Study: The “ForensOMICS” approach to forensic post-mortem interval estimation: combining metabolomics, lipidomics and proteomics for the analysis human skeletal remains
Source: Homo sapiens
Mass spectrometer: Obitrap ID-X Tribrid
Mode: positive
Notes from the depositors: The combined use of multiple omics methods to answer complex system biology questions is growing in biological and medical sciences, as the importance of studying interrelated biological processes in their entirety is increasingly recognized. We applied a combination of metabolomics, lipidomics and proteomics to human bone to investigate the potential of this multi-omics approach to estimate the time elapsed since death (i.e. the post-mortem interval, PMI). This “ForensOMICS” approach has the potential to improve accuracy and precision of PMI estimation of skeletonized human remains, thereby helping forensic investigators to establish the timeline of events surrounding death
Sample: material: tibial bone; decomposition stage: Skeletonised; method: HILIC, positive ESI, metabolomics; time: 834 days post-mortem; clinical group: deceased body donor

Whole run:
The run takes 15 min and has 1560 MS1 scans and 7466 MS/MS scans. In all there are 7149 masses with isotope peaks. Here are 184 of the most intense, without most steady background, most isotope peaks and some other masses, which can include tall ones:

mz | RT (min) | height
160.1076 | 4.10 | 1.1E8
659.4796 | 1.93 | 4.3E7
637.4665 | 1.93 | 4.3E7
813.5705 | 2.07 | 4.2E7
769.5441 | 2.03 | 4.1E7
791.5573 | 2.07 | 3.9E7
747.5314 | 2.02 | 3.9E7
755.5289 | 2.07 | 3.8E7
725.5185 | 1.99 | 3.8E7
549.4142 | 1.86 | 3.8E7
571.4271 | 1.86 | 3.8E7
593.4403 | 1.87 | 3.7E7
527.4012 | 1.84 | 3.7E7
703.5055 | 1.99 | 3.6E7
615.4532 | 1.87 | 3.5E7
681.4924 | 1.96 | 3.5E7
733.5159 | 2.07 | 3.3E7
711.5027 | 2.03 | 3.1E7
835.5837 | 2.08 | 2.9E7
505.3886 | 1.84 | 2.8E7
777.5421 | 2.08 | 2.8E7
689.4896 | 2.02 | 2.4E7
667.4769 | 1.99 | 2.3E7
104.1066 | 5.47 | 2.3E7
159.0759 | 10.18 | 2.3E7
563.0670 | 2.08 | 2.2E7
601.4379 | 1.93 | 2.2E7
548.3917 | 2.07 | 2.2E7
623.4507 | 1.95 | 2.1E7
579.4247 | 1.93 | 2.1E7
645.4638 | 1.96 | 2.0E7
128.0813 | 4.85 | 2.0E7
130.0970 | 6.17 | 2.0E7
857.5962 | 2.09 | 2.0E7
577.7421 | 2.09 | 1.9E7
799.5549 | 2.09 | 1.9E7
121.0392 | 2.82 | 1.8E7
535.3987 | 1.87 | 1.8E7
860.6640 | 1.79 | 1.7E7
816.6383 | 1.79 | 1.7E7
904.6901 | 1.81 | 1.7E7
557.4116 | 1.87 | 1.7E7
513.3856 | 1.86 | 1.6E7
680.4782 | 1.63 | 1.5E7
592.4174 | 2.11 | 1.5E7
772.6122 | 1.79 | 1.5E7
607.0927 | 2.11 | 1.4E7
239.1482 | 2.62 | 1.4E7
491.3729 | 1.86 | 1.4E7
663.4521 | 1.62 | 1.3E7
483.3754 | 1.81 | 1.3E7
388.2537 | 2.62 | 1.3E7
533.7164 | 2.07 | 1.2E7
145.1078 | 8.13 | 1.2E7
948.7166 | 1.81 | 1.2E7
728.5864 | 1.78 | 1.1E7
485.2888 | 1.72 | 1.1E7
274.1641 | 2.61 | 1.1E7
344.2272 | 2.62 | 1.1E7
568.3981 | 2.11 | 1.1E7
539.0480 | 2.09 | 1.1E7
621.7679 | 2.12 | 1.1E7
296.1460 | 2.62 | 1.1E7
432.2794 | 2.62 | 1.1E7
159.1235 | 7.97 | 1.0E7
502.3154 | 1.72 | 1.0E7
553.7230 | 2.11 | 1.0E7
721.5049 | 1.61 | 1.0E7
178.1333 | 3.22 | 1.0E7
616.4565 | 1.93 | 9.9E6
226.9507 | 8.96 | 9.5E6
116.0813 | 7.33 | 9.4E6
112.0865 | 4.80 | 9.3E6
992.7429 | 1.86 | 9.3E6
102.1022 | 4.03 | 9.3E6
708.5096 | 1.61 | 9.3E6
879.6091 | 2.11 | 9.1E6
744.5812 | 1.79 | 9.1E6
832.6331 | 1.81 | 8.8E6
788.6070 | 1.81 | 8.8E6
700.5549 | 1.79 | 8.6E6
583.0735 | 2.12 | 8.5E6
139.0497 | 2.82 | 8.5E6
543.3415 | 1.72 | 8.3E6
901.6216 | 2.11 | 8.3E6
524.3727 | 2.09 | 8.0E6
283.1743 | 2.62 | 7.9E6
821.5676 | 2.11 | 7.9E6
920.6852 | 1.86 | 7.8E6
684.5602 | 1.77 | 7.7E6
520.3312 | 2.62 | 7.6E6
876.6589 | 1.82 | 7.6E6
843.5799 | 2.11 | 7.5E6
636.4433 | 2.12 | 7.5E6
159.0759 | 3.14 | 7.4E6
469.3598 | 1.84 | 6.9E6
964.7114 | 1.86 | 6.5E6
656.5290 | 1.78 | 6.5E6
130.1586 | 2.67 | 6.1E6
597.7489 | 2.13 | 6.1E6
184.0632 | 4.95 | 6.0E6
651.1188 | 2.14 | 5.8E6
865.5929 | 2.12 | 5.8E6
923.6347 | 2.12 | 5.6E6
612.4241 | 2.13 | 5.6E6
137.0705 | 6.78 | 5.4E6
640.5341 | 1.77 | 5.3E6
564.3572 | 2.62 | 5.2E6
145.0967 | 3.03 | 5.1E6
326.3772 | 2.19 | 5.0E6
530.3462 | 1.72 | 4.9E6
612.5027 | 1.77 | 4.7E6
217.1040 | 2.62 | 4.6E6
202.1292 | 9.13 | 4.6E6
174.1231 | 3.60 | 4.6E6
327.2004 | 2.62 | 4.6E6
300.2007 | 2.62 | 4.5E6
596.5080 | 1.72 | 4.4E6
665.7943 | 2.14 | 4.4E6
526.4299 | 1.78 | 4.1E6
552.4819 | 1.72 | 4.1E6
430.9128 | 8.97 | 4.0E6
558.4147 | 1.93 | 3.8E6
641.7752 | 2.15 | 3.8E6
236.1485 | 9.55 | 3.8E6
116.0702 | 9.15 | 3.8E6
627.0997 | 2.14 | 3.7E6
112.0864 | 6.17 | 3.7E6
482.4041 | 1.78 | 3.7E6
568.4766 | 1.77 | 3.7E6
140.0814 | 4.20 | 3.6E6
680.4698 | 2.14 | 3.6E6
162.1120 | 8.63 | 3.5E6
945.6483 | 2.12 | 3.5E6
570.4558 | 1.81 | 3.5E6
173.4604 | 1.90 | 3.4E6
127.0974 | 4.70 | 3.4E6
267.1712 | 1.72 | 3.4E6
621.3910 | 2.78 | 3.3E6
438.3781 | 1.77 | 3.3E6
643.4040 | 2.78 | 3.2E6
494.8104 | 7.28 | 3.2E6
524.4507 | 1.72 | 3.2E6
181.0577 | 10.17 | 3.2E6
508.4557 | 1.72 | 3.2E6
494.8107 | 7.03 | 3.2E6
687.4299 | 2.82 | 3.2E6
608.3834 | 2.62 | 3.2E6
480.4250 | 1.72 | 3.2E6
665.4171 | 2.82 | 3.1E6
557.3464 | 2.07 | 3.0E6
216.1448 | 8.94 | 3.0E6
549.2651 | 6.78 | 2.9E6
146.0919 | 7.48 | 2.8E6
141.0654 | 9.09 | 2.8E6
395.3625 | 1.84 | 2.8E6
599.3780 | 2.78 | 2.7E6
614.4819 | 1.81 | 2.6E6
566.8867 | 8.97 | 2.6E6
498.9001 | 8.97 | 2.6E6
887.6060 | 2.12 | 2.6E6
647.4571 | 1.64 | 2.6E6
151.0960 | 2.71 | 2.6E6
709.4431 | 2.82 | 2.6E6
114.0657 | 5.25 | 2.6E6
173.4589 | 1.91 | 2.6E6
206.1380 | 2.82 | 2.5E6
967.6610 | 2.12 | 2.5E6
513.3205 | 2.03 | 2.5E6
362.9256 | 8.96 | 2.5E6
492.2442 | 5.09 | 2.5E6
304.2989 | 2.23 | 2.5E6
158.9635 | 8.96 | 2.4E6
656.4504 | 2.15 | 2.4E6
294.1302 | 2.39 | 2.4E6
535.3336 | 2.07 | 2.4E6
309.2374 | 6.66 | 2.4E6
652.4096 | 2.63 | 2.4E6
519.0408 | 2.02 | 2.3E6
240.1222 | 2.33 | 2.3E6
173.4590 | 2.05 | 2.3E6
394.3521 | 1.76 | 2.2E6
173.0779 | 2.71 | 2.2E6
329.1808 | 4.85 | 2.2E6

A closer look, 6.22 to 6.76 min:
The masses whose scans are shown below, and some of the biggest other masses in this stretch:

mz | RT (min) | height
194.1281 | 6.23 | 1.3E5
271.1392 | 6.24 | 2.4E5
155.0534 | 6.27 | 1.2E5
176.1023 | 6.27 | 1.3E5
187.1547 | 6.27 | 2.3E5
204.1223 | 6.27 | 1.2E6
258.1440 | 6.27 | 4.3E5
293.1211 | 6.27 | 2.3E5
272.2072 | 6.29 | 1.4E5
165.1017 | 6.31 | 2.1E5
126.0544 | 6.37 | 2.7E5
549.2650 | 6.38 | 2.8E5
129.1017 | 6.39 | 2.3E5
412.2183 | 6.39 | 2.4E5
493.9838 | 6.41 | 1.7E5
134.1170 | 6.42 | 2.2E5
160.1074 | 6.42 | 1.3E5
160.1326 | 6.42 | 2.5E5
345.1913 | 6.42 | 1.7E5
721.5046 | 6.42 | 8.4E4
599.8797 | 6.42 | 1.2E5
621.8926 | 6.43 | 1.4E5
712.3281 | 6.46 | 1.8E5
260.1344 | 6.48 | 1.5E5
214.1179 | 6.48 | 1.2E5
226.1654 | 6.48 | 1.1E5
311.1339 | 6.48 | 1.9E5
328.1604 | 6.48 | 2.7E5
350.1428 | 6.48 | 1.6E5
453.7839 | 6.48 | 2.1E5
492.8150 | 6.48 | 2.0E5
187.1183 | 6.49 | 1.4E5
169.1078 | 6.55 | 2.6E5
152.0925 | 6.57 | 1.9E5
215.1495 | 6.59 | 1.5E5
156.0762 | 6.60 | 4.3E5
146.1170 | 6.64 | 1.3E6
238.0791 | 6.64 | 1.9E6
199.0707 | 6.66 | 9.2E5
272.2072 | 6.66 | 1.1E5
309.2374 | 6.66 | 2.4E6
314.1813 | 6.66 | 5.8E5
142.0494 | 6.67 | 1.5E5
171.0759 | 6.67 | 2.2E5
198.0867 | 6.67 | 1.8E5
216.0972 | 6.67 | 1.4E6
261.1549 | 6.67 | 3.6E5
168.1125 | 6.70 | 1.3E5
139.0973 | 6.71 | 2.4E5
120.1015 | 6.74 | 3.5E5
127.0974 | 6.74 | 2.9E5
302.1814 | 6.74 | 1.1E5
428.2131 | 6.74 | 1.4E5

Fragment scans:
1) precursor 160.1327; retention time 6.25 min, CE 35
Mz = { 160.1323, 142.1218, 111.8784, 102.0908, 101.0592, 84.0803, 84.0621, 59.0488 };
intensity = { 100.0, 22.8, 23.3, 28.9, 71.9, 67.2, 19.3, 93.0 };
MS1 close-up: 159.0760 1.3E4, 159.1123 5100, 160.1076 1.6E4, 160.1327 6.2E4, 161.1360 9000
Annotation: The ion is C8H18NO2+. (p = 1.00).
Fragment ions: 160.1323: precursor; 142.1218: C8H16NO+ (loss of H2O); 102.0908: C5H12NO+ (loss of C3H6O); 101.0592: C5H9O2+ (loss of C3H9N); 84.0803: C5H10N+ (loss of C3H8O2); 59.0488: C3H7O+

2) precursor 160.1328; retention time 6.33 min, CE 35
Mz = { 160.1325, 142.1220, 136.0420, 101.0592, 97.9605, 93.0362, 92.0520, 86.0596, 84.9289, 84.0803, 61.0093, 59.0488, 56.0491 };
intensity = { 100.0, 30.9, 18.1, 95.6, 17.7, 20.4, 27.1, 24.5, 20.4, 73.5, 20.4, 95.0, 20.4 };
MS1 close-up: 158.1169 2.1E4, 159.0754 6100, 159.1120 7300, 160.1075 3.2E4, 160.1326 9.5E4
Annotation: The ion is C8H18NO2+. (p = 1.00).
Fragment ions: 160.1325: precursor; 142.1220: C8H16NO+ (loss of H2O); 101.0592: C5H9O2+ (loss of C3H9N); 86.0596: C4H8NO+ (loss of C4H10O); 84.0803: C5H10N+ (loss of C3H8O2); 59.0488: C3H7O+; 56.0491: C3H6N+

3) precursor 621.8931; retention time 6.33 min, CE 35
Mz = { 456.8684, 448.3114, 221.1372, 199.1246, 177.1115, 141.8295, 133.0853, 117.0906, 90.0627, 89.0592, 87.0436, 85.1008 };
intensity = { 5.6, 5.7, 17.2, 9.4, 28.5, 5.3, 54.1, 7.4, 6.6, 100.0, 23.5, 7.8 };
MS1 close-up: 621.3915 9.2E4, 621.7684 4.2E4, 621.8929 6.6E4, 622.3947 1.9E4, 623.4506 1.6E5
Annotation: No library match. No formula scored well. The spectrum may be mixed.

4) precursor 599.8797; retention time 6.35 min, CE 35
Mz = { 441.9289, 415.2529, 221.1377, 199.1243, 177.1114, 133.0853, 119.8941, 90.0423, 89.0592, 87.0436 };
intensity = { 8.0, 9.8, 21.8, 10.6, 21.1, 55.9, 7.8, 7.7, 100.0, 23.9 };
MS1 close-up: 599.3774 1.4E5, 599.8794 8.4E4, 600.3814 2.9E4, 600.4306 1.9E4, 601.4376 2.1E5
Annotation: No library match. No formula scored well. The spectrum may be mixed.

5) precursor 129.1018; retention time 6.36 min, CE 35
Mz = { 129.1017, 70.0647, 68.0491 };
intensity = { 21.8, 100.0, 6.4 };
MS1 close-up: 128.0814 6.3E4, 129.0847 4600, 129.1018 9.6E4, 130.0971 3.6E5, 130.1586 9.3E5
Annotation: Likely formula C6H12N2O ([M+H]+, ion C6H13N2O+). (p = 0.86).
Fragment ions: 129.1017: precursor; 70.0647: C4H8N+ (loss of C2H5NO); 68.0491: C4H6N+ (loss of C2H7NO)

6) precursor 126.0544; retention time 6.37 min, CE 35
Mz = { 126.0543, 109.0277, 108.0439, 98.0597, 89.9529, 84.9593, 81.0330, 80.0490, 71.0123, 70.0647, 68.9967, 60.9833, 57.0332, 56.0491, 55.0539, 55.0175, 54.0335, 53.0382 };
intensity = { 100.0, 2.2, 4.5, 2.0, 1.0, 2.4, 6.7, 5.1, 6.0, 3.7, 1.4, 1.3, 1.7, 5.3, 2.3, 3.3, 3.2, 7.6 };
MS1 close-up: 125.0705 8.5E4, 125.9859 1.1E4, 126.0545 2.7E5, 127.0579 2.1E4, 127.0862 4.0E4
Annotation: The ion is C6H8NO2+. Possibly formed in the source. (p = 1.00).
Fragment ions: 126.0543: precursor; 109.0277: C6H5O2+ (loss of NH3); 108.0439: C6H6NO+ (loss of H2O); 98.0597: C5H8NO+ (loss of CO); 81.0330: C5H5O+ (loss of CH3NO); 80.0490: C5H6N+ (loss of CH2O2); 71.0123: C3H3O2+ (loss of C3H5N); 70.0647: C4H8N+ (loss of C2O2); 68.9967: C3HO2+ (loss of C3H7N); 57.0332: C3H5O+ (loss of C3H3NO); 56.0491: C3H6N+ (loss of C3H2O2); 55.0539: C4H7+ (loss of C2HNO2); 55.0175: C3H3O+ (loss of C3H5NO); 54.0335: C3H4N+ (loss of C3H4O2); 53.0382: C4H5+ (loss of C2H3NO2)

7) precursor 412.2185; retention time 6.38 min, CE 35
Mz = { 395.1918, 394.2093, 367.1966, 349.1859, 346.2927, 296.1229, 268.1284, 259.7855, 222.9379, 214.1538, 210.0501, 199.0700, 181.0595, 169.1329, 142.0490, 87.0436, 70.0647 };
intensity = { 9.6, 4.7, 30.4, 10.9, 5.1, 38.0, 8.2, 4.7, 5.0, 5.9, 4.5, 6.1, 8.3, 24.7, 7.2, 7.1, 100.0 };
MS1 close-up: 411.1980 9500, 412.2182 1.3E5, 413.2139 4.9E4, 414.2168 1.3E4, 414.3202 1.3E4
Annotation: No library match. No formula scored well. Mass differences fit CH3NO to 367.1966.

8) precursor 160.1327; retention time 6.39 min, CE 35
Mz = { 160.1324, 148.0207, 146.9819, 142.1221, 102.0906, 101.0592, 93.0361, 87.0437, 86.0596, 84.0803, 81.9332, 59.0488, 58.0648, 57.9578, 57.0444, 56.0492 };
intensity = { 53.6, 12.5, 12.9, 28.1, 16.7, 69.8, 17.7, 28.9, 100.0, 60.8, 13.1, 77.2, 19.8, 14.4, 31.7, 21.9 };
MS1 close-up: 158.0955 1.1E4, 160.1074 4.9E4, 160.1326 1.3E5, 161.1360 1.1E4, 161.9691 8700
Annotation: The ion is C8H18NO2+. (p = 1.00).
Fragment ions: 160.1324: precursor; 142.1221: C8H16NO+ (loss of H2O); 102.0906: C5H12NO+ (loss of C3H6O); 101.0592: C5H9O2+ (loss of C3H9N); 87.0437: C4H7O2+ (loss of C4H11N); 86.0596: C4H8NO+ (loss of C4H10O); 84.0803: C5H10N+ (loss of C3H8O2); 59.0488: C3H7O+; 58.0648: C3H8N+; 56.0492: C3H6N+

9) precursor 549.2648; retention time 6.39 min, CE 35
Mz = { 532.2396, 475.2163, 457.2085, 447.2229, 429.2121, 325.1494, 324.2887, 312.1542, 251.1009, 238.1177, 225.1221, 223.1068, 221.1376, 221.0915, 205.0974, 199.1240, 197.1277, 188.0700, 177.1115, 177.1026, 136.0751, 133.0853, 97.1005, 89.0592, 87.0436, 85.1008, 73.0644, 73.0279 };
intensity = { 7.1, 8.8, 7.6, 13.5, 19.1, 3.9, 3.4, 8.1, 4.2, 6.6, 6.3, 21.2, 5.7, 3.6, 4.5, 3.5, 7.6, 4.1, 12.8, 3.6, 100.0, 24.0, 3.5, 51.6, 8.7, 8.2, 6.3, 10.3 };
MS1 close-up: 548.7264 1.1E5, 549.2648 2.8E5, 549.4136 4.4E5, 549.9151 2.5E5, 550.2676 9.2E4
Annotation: Likely formula C25H33N5O8 ([M+NH4]+, ion C25H37N6O8+). (p = 0.70) The spectrum may be mixed.
Fragment ions: 475.2163: C23H31N4O7+ (loss of C2H6N2O); 429.2121: C22H29N4O5+; 312.1542: C14H22N3O5+; 251.1009: C12H15N2O4+; 238.1177: C11H16N3O3+; 225.1221: C11H17N2O3+; 223.1068: C11H15N2O3+; 197.1277: C10H17N2O2+; 188.0700: C11H10NO2+; 177.1115: C8H17O4+; 136.0751: C8H10NO+; 133.0853: C6H13O3+; 89.0592: C4H9O2+; 87.0436: C4H7O2+; 85.1008: C6H13+; 73.0644: C4H9O+; 73.0279: C3H5O2+

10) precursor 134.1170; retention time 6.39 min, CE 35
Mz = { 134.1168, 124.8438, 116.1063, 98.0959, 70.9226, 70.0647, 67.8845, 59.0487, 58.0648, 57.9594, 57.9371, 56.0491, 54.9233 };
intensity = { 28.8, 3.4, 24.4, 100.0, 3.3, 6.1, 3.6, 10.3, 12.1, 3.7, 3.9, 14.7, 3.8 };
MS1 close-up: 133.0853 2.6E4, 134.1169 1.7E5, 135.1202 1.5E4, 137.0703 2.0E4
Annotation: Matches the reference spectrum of Diisopropanolamine. Formula C6H15NO2, ion [M+H]+, structure CC(O)CNCC(C)O.
Fragment ions: 134.1168: precursor; 116.1063: C6H14NO+ (loss of H2O); 98.0959: C6H12N+ (loss of 2 H2O); 70.0647: C4H8N+; 59.0487: C3H7O+ (loss of C3H9NO); 58.0648: C3H8N+ (loss of C3H8O2); 56.0491: C3H6N+

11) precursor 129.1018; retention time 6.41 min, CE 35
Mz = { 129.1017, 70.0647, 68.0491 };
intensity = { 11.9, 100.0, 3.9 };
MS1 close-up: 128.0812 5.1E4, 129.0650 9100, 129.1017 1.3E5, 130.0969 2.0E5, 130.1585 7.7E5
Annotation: Likely formula C6H12N2O ([M+H]+, ion C6H13N2O+). (p = 0.86).
Fragment ions: 129.1017: precursor; 70.0647: C4H8N+ (loss of C2H5NO)

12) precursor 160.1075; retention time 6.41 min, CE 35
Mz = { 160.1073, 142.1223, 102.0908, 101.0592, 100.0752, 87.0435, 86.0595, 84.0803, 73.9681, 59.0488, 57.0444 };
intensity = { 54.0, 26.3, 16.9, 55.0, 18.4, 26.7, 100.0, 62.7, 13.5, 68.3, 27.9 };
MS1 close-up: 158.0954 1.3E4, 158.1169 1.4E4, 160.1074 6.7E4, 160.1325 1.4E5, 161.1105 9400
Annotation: Likely formula C6H13N3O2 ([M+H]+, ion C6H14N3O2+). (p = 0.94).
Fragment ions: 160.1073: precursor; 102.0908: C5H12NO+ (loss of CH2N2O); 101.0592: C5H9O2+ (loss of CH5N3); 100.0752: C5H10NO+ (loss of CH4N2O); 87.0435: C4H7O2+ (loss of C2H7N3); 86.0595: C4H8NO+ (loss of C2H6N2O); 84.0803: C5H10N+ (loss of CH4N2O2); 59.0488: C3H7O+; 57.0444: C2H5N2+
Structure candidates for C6H13N3O2 [M+H]+, most likely first: 4-[(N'-methylcarbamimidoyl)amino]butanoic acid, CN=C(N)NCCCC(=O)O 24%; not listed 76%

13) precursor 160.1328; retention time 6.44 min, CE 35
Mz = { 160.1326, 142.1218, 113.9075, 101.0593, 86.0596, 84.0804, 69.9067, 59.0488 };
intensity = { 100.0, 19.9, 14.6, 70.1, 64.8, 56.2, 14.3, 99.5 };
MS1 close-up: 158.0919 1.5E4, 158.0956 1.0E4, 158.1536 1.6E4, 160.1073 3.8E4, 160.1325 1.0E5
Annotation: The ion is C8H18NO2+. (p = 1.00).
Fragment ions: 160.1326: precursor; 142.1218: C8H16NO+ (loss of H2O); 101.0593: C5H9O2+ (loss of C3H9N); 86.0596: C4H8NO+ (loss of C4H10O); 84.0804: C5H10N+ (loss of C3H8O2); 59.0488: C3H7O+

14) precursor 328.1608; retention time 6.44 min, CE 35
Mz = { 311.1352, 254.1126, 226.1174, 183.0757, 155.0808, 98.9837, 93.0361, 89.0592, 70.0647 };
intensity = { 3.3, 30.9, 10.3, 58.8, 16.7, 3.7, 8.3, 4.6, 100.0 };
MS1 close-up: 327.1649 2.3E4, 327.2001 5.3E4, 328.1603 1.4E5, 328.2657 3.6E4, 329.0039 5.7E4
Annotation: Likely formula C13H21N5O5 ([M+H]+, ion C13H22N5O5+). (p = 0.80).
Fragment ions: 254.1126: C11H16N3O4+ (loss of C2H6N2O); 226.1174: C10H16N3O3+; 183.0757: C8H11N2O3+; 155.0808: C7H11N2O2+; 89.0592: C4H9O2+; 70.0647: C4H8N+
Structure candidates for C13H21N5O5 [M+H]+, most likely first: CC(NC(=O)C1CCCN1C(=O)CNC=O)C(=O)NCC(N)=O (in silico) 19%; not listed 81%

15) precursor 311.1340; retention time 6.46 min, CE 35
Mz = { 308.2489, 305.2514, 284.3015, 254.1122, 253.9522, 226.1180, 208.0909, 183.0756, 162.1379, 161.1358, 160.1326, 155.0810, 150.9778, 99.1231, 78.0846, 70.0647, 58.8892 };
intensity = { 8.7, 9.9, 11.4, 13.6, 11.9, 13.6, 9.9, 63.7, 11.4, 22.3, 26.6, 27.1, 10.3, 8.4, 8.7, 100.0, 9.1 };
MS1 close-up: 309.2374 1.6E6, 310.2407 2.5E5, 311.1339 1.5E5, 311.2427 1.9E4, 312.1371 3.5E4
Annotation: Elutes with scan 14, and together they fit one molecule, C13H21N5O5, as [M+H]+ there and [M+H-NH3]+ here. That would make the ion C13H19N4O5+.
Fragment ions: 254.1122: C11H16N3O4+ (loss of C2H3NO); 226.1180: C10H16N3O3+ (loss of C3H3NO2); 208.0909: C6H14N3O5+; 183.0756: C8H11N2O3+; 155.0810: C7H11N2O2+; 70.0647: C4H8N+

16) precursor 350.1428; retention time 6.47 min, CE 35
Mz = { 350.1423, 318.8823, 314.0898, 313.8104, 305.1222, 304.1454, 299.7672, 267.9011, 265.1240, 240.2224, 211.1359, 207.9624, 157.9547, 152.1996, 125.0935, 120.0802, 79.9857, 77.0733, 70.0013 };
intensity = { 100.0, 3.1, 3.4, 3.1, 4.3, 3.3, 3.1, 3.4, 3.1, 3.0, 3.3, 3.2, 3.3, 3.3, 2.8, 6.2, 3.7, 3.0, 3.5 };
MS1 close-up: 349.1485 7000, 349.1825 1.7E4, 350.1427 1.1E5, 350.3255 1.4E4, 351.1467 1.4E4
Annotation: Comes out with scan 14, and together they fit one molecule, C13H21N5O5, as [M+H]+ there and [M+Na]+ here. So this ion is probably C13H21N5NaO5+.

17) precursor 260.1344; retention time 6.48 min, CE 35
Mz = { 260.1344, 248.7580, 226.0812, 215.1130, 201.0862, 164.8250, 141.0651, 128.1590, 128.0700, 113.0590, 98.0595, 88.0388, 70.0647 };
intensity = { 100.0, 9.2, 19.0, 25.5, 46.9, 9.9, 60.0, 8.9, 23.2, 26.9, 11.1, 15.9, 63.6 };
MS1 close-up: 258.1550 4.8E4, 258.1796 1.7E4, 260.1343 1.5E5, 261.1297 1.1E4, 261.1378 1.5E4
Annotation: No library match. No formula scored well. Mass differences fit CH3NO to 215.1130.

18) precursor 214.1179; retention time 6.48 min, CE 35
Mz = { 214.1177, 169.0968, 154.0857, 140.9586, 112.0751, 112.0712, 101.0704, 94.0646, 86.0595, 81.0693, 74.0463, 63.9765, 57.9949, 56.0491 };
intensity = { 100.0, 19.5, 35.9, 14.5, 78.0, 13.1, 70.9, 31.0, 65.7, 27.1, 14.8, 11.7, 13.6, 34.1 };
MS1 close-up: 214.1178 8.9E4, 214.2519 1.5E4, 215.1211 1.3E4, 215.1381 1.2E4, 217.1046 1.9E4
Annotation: Ion formula probably C9H16N3O3+. (p = 0.89). Likely class: Carboxylic acids and derivatives.
Fragment ions: 214.1177: precursor; 169.0968: C8H13N2O2+ (loss of CH3NO); 154.0857: C8H12NO2+ (loss of CH4N2O); 112.0751: C6H10NO+; 101.0704: C4H9N2O+; 94.0646: C6H8N+; 86.0595: C4H8NO+; 81.0693: C6H9+; 56.0491: C3H6N+

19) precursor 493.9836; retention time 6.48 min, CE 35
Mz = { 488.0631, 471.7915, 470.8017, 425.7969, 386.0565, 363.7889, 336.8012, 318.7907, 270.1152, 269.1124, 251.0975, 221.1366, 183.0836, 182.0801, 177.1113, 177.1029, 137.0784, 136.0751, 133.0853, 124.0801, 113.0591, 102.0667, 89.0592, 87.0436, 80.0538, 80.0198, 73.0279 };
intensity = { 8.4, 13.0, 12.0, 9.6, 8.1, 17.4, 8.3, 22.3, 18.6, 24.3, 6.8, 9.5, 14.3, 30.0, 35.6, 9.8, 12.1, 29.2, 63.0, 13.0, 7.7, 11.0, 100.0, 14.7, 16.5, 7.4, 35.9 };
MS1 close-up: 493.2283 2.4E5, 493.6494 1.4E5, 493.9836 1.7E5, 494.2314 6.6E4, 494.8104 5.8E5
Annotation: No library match. No formula scored well. The spectrum may be mixed.

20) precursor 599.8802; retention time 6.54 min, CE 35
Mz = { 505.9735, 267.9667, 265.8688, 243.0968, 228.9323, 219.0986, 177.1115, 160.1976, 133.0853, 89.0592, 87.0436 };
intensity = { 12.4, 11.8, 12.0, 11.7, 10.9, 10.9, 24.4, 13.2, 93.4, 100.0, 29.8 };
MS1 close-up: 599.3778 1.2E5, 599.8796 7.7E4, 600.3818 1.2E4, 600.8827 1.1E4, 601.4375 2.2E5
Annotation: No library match. No formula scored well. The spectrum may be mixed.

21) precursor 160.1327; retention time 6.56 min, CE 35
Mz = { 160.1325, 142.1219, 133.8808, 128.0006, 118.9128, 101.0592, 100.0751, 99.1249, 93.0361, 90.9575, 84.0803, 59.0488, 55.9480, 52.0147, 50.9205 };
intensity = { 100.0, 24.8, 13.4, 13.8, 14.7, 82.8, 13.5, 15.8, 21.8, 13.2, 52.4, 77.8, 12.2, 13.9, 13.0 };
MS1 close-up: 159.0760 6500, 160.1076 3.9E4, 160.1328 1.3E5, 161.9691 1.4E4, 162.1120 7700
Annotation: The ion is C8H18NO2+. This scan alone may not settle the call. (p = 0.98).
Fragment ions: 160.1325: precursor; 142.1219: C8H16NO+ (loss of H2O); 101.0592: C5H9O2+ (loss of C3H9N); 100.0751: C5H10NO+ (loss of C3H8O); 84.0803: C5H10N+ (loss of C3H8O2); 59.0488: C3H7O+

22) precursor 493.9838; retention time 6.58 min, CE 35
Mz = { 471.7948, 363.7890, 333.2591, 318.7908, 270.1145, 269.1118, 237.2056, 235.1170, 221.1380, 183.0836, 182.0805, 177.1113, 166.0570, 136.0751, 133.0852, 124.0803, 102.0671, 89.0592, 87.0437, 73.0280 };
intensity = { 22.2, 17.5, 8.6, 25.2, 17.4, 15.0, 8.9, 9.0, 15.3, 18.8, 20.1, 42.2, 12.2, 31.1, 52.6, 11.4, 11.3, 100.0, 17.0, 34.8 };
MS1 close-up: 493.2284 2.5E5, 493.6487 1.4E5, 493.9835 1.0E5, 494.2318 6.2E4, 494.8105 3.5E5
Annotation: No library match. No formula scored well. The spectrum may be mixed.

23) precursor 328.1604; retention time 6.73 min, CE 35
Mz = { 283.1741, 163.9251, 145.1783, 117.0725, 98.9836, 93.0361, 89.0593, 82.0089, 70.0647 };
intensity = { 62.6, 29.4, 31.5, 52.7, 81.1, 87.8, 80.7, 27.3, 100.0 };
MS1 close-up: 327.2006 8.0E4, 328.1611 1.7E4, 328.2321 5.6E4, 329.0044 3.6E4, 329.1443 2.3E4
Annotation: Ion formula probably C13H22N5O5+. This scan alone may not settle the call. Some main peaks are unassigned, so the spectrum may be mixed. The spectrum may be mixed.

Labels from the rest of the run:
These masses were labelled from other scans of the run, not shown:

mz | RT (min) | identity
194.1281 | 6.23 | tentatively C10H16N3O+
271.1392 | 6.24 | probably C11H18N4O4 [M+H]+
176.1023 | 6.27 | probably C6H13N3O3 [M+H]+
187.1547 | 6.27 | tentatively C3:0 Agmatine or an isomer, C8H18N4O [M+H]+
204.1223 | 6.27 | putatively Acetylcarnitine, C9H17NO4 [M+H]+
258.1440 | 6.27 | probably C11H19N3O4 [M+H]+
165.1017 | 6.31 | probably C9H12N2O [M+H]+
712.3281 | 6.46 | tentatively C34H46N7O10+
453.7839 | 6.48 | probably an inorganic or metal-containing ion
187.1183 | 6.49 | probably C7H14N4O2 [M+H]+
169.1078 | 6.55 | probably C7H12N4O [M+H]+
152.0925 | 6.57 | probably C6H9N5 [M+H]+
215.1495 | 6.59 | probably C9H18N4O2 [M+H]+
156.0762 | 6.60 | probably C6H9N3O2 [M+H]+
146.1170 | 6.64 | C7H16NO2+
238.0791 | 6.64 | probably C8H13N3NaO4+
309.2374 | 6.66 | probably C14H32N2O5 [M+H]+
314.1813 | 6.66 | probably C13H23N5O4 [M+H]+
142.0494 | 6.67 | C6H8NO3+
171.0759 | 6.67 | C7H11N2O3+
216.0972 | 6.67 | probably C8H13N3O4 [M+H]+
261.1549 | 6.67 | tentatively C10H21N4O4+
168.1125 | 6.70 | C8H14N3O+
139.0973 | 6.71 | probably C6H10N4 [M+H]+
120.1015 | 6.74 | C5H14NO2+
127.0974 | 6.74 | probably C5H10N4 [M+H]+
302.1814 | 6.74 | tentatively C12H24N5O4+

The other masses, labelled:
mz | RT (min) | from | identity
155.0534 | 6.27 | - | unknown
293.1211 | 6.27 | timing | probably [M+Na]+ of the molecule that gives 271.1392 (C11H18N4O4)
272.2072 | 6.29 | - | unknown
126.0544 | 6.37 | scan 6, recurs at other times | C6H8NO2+ (perhaps background, or a peak's tail)
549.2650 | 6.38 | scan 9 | probably C25H33N5O8 [M+NH4]+ (the spectrum may be mixed)
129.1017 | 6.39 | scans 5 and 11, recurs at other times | probably C6H12N2O [M+H]+ (perhaps background, or a peak's tail)
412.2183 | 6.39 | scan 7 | unknown
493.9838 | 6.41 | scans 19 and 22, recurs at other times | unknown (perhaps background, or a peak's tail)
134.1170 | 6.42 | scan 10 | putatively Diisopropanolamine, C6H15NO2 [M+H]+, usually a lab contaminant
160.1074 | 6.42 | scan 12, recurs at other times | probably C6H13N3O2 [M+H]+ (perhaps background, or a peak's tail)
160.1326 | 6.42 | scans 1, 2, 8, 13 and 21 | C8H18NO2+
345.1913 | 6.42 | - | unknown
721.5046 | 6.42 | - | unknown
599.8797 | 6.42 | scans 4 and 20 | unknown
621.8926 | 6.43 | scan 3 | unknown
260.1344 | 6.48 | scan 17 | unknown
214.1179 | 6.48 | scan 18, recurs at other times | tentatively C9H16N3O3+ (perhaps background, or a peak's tail)
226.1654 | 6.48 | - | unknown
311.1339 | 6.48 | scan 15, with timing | probably [M+H-NH3]+ of the molecule that gives 328.1604 (C13H21N5O5)
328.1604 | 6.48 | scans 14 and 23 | probably C13H21N5O5 [M+H]+
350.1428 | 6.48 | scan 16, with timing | probably [M+Na]+ of the molecule that gives 328.1604 (C13H21N5O5)
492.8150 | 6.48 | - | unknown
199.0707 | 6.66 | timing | probably [M+H-NH3]+ of the molecule that gives 216.0972 (C8H13N3O4)
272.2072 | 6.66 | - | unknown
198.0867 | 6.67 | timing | probably [M+H-H2O]+ of the molecule that gives 216.0972 (C8H13N3O4)
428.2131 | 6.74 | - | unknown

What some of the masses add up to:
- At 6.24 min, 2 masses probably come from one molecule, C11H18N4O4: 271.1392 [M+H]+ and 293.1211 [M+Na]+.
- At 6.48 min, 3 masses probably come from one molecule, C13H21N5O5: 328.1604 [M+H]+, 350.1428 [M+Na]+ and 311.1339 [M+H-NH3]+.
- At 6.67 min, 3 masses probably come from one molecule, C8H13N3O4: 216.0972 [M+H]+, 198.0867 [M+H-H2O]+ and 199.0707 [M+H-NH3]+.